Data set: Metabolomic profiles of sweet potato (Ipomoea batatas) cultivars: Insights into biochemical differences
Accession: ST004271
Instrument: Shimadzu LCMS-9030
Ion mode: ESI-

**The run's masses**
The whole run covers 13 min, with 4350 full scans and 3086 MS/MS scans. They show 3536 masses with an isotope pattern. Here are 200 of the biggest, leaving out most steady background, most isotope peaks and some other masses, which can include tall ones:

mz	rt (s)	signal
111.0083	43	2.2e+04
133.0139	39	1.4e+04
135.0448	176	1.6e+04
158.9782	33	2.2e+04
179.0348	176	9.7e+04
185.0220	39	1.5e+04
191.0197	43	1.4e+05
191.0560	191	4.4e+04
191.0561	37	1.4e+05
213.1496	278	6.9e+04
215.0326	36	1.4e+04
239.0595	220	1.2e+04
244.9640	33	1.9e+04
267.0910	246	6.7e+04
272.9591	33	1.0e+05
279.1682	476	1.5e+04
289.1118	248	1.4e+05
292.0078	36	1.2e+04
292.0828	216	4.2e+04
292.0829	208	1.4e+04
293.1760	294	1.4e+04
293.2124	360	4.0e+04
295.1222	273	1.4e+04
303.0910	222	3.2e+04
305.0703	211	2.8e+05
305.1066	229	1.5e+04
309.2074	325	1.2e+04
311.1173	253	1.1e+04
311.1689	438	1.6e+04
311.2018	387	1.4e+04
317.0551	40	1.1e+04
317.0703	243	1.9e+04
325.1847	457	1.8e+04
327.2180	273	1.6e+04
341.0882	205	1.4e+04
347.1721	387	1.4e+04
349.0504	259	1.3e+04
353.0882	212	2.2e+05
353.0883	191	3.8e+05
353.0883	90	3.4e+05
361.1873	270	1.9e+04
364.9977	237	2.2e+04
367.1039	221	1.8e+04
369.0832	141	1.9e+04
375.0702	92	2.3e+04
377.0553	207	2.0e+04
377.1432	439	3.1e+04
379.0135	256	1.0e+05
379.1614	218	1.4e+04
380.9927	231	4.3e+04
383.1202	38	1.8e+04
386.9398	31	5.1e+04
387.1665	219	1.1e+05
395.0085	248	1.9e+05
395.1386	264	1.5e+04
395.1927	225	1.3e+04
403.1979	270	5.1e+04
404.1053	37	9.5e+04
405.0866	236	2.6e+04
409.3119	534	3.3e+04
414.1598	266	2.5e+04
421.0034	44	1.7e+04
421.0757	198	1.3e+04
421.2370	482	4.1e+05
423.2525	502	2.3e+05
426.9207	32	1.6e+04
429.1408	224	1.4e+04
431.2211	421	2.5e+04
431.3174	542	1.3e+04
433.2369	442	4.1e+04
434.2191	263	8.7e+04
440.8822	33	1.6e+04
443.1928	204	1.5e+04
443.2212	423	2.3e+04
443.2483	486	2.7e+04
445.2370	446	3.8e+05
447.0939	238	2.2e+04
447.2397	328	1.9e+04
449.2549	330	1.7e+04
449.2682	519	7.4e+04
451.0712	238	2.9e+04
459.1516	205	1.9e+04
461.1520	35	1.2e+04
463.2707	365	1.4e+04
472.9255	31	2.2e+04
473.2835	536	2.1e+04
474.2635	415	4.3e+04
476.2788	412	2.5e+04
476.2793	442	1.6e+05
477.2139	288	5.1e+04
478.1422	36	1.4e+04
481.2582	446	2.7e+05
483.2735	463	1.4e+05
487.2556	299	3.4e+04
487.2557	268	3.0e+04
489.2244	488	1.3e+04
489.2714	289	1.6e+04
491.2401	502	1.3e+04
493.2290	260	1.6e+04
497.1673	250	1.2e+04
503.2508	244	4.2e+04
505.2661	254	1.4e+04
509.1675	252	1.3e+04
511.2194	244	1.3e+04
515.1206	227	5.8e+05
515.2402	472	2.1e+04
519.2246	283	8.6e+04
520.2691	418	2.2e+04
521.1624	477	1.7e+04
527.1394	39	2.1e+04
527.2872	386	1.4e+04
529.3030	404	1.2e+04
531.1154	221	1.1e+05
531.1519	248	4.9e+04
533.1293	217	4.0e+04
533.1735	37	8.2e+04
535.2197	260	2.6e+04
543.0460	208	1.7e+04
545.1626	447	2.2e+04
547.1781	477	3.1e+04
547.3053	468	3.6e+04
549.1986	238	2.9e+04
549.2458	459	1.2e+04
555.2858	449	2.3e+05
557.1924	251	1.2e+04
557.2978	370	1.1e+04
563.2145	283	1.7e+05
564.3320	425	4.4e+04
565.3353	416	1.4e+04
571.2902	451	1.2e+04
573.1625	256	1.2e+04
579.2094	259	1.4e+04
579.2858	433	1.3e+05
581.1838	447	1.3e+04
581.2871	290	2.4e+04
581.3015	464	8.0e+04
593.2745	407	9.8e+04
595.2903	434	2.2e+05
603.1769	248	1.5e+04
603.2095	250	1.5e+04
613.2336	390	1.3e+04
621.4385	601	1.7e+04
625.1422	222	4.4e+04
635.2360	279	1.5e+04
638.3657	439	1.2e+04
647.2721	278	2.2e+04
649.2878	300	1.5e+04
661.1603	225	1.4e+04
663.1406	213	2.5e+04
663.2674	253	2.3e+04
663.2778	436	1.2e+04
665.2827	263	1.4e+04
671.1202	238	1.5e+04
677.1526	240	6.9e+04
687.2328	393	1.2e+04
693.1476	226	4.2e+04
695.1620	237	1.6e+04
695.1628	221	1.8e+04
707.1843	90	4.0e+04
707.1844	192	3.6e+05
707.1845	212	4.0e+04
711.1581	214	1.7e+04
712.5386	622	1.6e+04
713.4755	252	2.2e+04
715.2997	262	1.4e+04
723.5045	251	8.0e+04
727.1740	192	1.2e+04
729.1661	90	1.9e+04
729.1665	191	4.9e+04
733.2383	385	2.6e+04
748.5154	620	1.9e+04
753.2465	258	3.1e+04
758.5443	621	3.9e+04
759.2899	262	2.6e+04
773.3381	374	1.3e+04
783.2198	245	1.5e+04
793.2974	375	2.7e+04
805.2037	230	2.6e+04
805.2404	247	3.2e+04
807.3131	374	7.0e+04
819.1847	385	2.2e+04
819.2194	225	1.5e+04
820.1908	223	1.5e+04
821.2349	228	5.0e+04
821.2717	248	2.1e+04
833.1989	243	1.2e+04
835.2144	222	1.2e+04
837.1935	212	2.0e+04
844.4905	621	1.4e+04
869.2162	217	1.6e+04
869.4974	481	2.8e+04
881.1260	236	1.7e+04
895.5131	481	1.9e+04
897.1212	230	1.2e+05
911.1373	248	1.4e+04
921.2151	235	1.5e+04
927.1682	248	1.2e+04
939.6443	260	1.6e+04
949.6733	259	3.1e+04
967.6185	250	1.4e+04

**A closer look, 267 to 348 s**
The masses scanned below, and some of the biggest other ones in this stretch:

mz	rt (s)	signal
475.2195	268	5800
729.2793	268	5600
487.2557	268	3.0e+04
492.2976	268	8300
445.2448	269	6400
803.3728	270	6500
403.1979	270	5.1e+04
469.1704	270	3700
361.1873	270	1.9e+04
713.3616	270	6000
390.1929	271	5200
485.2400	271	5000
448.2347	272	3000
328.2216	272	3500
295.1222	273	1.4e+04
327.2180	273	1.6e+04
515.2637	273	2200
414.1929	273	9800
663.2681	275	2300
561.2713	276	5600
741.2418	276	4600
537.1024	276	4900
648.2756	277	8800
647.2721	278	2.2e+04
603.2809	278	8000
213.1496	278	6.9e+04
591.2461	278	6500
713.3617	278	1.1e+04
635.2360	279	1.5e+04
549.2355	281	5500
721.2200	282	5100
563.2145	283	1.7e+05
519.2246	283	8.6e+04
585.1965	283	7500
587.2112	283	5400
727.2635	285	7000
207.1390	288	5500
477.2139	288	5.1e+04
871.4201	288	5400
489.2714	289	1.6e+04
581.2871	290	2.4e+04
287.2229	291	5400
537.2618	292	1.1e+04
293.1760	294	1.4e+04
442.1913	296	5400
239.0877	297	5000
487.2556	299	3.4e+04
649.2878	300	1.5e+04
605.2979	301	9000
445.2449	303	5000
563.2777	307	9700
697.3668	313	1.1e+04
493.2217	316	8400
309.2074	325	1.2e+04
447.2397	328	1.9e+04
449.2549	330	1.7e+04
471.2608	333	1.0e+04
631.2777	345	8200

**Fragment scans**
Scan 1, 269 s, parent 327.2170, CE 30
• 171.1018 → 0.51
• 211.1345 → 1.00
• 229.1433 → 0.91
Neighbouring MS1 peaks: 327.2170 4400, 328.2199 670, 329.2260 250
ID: Tentatively the lipid FA 18:2;O3 (C18H32O5, [M-H]-).
Annotated peaks:
- 229.1433 = C12H21O4- (C6H10O lost)
- 211.1345 = C12H19O3-
- 171.1018 = C9H15O3-

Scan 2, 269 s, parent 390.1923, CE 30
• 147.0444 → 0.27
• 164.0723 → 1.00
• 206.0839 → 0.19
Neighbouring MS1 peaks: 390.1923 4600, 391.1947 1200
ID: Likely formula C21H29NO6 ([M-H]-, ion C21H28NO6-). This scan alone may not settle the call.
Annotated peaks:
- 164.0723 = C9H10NO2-
- 147.0444 = C9H7O2-

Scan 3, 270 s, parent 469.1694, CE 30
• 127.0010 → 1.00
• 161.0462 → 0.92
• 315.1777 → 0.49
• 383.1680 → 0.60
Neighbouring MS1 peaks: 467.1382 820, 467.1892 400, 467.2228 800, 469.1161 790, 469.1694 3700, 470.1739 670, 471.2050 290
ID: Best ion formula, uncertain: C17H29N2O13-. This scan alone may not settle the call.
Annotated peaks:
- 383.1680 = C14H27N2O10- (C3H2O3 lost)
- 161.0462 = C6H9O5-
Candidates for C17H30N2O13 [M-H]-, with the chance of each:
- O-(3-O-galactosyl-N-acetyl-galactosaminyl)-serine, CC(=O)NC1C(OCC(N)C(=O)O)OC(CO)C(O)C1OC1OC(CO)C(O)C(O)C1O 34%
- not listed 66%

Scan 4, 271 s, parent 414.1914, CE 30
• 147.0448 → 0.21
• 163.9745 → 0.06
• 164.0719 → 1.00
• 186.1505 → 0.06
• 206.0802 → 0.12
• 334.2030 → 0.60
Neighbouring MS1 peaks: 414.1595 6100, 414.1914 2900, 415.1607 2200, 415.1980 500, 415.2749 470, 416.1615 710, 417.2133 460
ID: Best ion formula, uncertain: C23H28NO6-. The spectrum may be mixed.
Annotated peaks:
- 186.1505 = C10H20NO2-
- 164.0719 = C9H10NO2-
- 147.0448 = C9H7O2-

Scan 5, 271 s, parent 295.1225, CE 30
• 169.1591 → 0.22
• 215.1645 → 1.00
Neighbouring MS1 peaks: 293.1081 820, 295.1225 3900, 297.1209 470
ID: Best ion formula, uncertain: C12H23O6S-. This scan alone may not settle the call.
Annotated peaks:
- 215.1645 = C12H23O3- (SO3 lost)
- 169.1591 = C11H21O-

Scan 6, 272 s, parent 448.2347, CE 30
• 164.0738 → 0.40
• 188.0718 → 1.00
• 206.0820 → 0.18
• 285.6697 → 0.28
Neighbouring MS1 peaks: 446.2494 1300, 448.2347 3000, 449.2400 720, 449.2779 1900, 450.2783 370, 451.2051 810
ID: Best ion formula, uncertain: C24H34NO7-.
Annotated peaks:
- 206.0820 = C11H12NO3-
- 188.0718 = C11H10NO2-

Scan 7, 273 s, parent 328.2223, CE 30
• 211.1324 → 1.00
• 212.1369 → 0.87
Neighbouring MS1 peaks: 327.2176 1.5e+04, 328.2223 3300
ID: Ion formula C18H31O5-; adduct and structure open. What was isolated is the M+1 isotope of that ion.

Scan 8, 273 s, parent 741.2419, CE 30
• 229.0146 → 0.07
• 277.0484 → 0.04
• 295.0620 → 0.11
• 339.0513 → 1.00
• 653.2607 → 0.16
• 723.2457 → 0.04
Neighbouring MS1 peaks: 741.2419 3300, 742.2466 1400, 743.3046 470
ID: Candidate ion formulas, none certain: C38H37N4O12-, score 0.10.

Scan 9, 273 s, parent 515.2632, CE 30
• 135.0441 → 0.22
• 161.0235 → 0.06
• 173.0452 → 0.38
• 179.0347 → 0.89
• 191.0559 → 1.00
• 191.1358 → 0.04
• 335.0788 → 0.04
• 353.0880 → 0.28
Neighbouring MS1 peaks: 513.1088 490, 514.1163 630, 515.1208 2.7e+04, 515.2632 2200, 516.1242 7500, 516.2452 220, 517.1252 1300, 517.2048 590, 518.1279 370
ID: Best ion formula, uncertain: C29H39O8-. Another ion of the same compound would help confirm this. The spectrum may be mixed.
Annotated peaks:
- 191.0559 = C7H11O6-
- 179.0347 = C9H7O4-
- 173.0452 = C7H9O5-
- 161.0235 = C9H5O3-
- 135.0441 = C8H7O2-

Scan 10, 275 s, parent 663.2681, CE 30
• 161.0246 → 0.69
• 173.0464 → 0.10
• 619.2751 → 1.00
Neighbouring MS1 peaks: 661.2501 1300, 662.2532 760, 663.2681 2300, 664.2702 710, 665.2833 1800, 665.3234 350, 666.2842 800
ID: Likely formula C33H44O14 ([M-H]-, ion C33H43O14-).
Annotated peaks:
- 619.2751 = C32H43O12- (CO2 lost)
- 161.0246 = C9H5O3-

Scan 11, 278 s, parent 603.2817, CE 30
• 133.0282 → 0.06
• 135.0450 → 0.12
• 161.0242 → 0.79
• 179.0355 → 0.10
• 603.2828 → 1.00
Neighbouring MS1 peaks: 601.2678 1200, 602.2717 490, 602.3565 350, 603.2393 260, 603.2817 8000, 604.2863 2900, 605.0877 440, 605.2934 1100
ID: Best ion formula, uncertain: C32H43O11-.
Annotated peaks:
- 603.2828 = precursor
- 179.0355 = C9H7O4-
- 161.0242 = C9H5O3-
- 135.0450 = C8H7O2-

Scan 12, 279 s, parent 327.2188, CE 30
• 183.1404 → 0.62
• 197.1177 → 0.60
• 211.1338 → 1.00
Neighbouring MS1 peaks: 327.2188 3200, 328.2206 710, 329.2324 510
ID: Likely formula C18H32O5 ([M-H]-, ion C18H31O5-).
Annotated peaks:
- 211.1338 = C12H19O3-
- 197.1177 = C11H17O3-

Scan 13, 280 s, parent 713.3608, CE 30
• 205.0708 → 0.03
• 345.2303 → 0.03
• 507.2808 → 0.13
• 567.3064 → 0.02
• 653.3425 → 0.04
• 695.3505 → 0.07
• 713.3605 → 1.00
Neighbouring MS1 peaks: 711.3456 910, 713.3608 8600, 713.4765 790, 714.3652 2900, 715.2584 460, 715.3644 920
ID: Best ion formula, uncertain: C32H57O17-. This scan alone may not settle the call.
Annotated peaks:
- 713.3605 = precursor
- 695.3505 = C32H55O16- (H2O lost)
- 507.2808 = C24H43O11-
- 205.0708 = C8H13O6-

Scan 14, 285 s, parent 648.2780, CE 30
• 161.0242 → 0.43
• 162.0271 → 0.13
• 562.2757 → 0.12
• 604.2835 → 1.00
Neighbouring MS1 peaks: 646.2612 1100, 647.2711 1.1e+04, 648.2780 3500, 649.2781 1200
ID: Best ion formula, uncertain: C33H43O13-. What was isolated is the M+1 isotope of that ion.

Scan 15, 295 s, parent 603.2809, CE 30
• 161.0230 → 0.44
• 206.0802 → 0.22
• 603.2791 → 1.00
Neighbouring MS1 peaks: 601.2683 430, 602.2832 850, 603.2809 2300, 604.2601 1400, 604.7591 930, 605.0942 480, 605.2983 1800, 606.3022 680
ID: Best ion formula, uncertain: C32H43O11-. Another ion of the same compound would help confirm this.

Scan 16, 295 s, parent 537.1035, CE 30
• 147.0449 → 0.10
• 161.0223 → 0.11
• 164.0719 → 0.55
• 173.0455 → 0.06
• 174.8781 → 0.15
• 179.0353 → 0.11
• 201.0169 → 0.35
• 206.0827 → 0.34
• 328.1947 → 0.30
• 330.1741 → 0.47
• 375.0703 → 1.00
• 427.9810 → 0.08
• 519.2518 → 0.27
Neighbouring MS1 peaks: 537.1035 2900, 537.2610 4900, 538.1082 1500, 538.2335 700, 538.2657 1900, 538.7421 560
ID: Ion formula C25H22NaO12-; adduct and structure open. Another ion of the same compound would help confirm this. The spectrum may be mixed.

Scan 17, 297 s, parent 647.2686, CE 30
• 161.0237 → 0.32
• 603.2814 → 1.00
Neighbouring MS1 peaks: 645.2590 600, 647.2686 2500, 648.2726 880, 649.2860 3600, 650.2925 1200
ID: Likely formula C33H44O13 ([M-H]-, ion C33H43O13-).
Annotated peaks:
- 603.2814 = C32H43O11- (CO2 lost)
- 161.0237 = C9H5O3-

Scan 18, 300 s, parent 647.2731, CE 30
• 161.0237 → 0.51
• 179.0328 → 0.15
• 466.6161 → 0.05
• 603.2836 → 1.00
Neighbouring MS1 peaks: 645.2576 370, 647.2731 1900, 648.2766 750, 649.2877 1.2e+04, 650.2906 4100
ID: Best ion formula, uncertain: C33H43O13-. This scan alone may not settle the call.

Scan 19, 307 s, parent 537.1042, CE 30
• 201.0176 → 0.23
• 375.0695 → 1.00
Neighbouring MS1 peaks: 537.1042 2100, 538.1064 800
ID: Likely 3,4-di-O-caffeoylquinic acid, O=C(C=Cc1ccc(O)c(O)c1)OC1CC(O)(C(=O)O)CC(O)C1OC(=O)C=Cc1ccc(O)c(O)c1 (C25H24O12, [M+Na-2H]-). Class: Organooxygen compounds. Another ion of the same compound would help confirm this.
Annotated peaks:
- 375.0695 = C16H16NaO9-
- 201.0176 = C9H6NaO4-

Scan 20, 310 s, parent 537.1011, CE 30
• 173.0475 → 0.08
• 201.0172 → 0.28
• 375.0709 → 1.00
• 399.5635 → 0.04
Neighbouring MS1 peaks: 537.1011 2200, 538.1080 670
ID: [M+Na-2H]- of C25H24O12; best candidate, uncertain: 3,4-di-O-caffeoylquinic acid, O=C(C=Cc1ccc(O)c(O)c1)OC1CC(O)(C(=O)O)CC(O)C1OC(=O)C=Cc1ccc(O)c(O)c1. Another ion of the same compound would help confirm this.
Annotated peaks:
- 201.0172 = C9H6NaO4-

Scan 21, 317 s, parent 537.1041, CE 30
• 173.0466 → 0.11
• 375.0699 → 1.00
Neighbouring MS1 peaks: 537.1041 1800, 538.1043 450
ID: [M+Na-2H]- of C25H24O12; best candidate, uncertain: 3,4-di-O-caffeoylquinic acid, O=C(C=Cc1ccc(O)c(O)c1)OC1CC(O)(C(=O)O)CC(O)C1OC(=O)C=Cc1ccc(O)c(O)c1. Another ion of the same compound would help confirm this.

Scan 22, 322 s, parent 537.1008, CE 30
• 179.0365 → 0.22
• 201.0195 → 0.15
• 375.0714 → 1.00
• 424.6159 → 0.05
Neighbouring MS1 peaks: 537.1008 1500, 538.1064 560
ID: Likely 3,4-di-O-caffeoylquinic acid, O=C(C=Cc1ccc(O)c(O)c1)OC1CC(O)(C(=O)O)CC(O)C1OC(=O)C=Cc1ccc(O)c(O)c1 (C25H24O12, [M+Na-2H]-). Class: Organooxygen compounds. Another ion of the same compound would help confirm this.
Annotated peaks:
- 375.0714 = C18H15O9-

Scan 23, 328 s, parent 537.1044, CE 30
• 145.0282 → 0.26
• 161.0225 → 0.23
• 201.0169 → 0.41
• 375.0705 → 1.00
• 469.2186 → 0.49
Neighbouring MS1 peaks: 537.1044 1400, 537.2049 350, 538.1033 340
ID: [M+Na-2H]- of C25H24O12; best candidate, uncertain: 3,4-di-O-caffeoylquinic acid, O=C(C=Cc1ccc(O)c(O)c1)OC1CC(O)(C(=O)O)CC(O)C1OC(=O)C=Cc1ccc(O)c(O)c1. Another ion of the same compound would help confirm this.
Annotated peaks:
- 201.0169 = C9H6NaO4-
- 161.0225 = C7H6NaO3-

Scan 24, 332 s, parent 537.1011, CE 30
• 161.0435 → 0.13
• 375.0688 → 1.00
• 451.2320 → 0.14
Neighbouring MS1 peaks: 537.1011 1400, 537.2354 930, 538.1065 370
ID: [M+Na-2H]- of C25H24O12; best candidate, uncertain: 3,4-di-O-caffeoylquinic acid, O=C(C=Cc1ccc(O)c(O)c1)OC1CC(O)(C(=O)O)CC(O)C1OC(=O)C=Cc1ccc(O)c(O)c1. Another ion of the same compound would help confirm this.
Annotated peaks:
- 375.0688 = C16H16NaO9-
- 161.0435 = C4H10NaO5-

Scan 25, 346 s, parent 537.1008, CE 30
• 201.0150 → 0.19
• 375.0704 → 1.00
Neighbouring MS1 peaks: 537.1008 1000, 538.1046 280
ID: Likely 3,4-di-O-caffeoylquinic acid, O=C(C=Cc1ccc(O)c(O)c1)OC1CC(O)(C(=O)O)CC(O)C1OC(=O)C=Cc1ccc(O)c(O)c1 (C25H24O12, [M+Na-2H]-). Class: Organooxygen compounds. Another ion of the same compound would help confirm this.

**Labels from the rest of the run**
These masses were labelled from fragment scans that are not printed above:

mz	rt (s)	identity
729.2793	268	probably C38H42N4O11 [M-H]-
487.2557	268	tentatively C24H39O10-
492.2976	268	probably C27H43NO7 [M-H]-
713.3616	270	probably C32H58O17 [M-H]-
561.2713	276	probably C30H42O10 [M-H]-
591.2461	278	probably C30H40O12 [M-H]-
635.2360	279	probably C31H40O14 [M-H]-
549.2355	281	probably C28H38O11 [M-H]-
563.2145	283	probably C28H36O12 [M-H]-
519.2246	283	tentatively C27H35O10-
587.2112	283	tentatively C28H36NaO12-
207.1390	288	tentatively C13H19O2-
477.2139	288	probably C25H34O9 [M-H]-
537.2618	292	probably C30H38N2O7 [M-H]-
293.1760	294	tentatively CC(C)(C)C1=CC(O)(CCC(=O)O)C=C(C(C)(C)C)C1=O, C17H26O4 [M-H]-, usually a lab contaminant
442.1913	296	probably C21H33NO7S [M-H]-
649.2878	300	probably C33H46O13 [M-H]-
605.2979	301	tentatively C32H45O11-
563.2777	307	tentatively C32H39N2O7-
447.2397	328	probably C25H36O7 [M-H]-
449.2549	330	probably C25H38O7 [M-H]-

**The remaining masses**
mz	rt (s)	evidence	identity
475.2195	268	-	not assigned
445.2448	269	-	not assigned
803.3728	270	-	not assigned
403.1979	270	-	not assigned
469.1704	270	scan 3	tentatively C17H29N2O13-
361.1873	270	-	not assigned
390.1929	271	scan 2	probably C21H29NO6 [M-H]-
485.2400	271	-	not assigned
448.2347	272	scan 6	tentatively C24H34NO7-
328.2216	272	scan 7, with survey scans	probably an isotope peak of 327.2180
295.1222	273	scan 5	tentatively C12H23O6S-
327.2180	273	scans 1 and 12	tentatively FA 18:2;O3, C18H32O5 [M-H]-
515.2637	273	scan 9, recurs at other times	tentatively C29H39O8- (the spectrum may be mixed) (perhaps background, or a peak's tail)
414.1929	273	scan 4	tentatively C23H28NO6- (the spectrum may be mixed)
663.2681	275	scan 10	probably C33H44O14 [M-H]-
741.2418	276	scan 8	not assigned
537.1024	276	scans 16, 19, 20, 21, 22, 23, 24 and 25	likely 3,4-di-O-caffeoylquinic acid, C25H24O12 [M+Na-2H]-
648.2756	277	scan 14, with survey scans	probably an isotope peak of 647.2721
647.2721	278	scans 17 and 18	probably C33H44O13 [M-H]-
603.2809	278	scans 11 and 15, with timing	C32H43O11-, probably an in-source fragment of the molecule that gives 647.2721 (C33H44O13)
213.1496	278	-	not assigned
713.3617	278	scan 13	tentatively C32H57O17-
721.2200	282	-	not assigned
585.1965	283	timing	probably [M+Na-2H]- of the molecule that gives 563.2145 (C28H36O12)
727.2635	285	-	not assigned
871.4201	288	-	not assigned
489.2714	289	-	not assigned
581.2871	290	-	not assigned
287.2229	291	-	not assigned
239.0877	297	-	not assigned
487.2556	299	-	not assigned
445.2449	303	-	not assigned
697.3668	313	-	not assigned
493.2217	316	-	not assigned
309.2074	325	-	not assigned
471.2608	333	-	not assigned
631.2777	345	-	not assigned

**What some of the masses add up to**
- At 278 s, 2 masses probably come from one molecule, C33H44O13: 647.2721 [M-H]- and 603.2809 fragment.
- At 283 s, 2 masses probably come from one molecule, C28H36O12: 563.2145 [M-H]- and 585.1965 [M+Na-2H]-.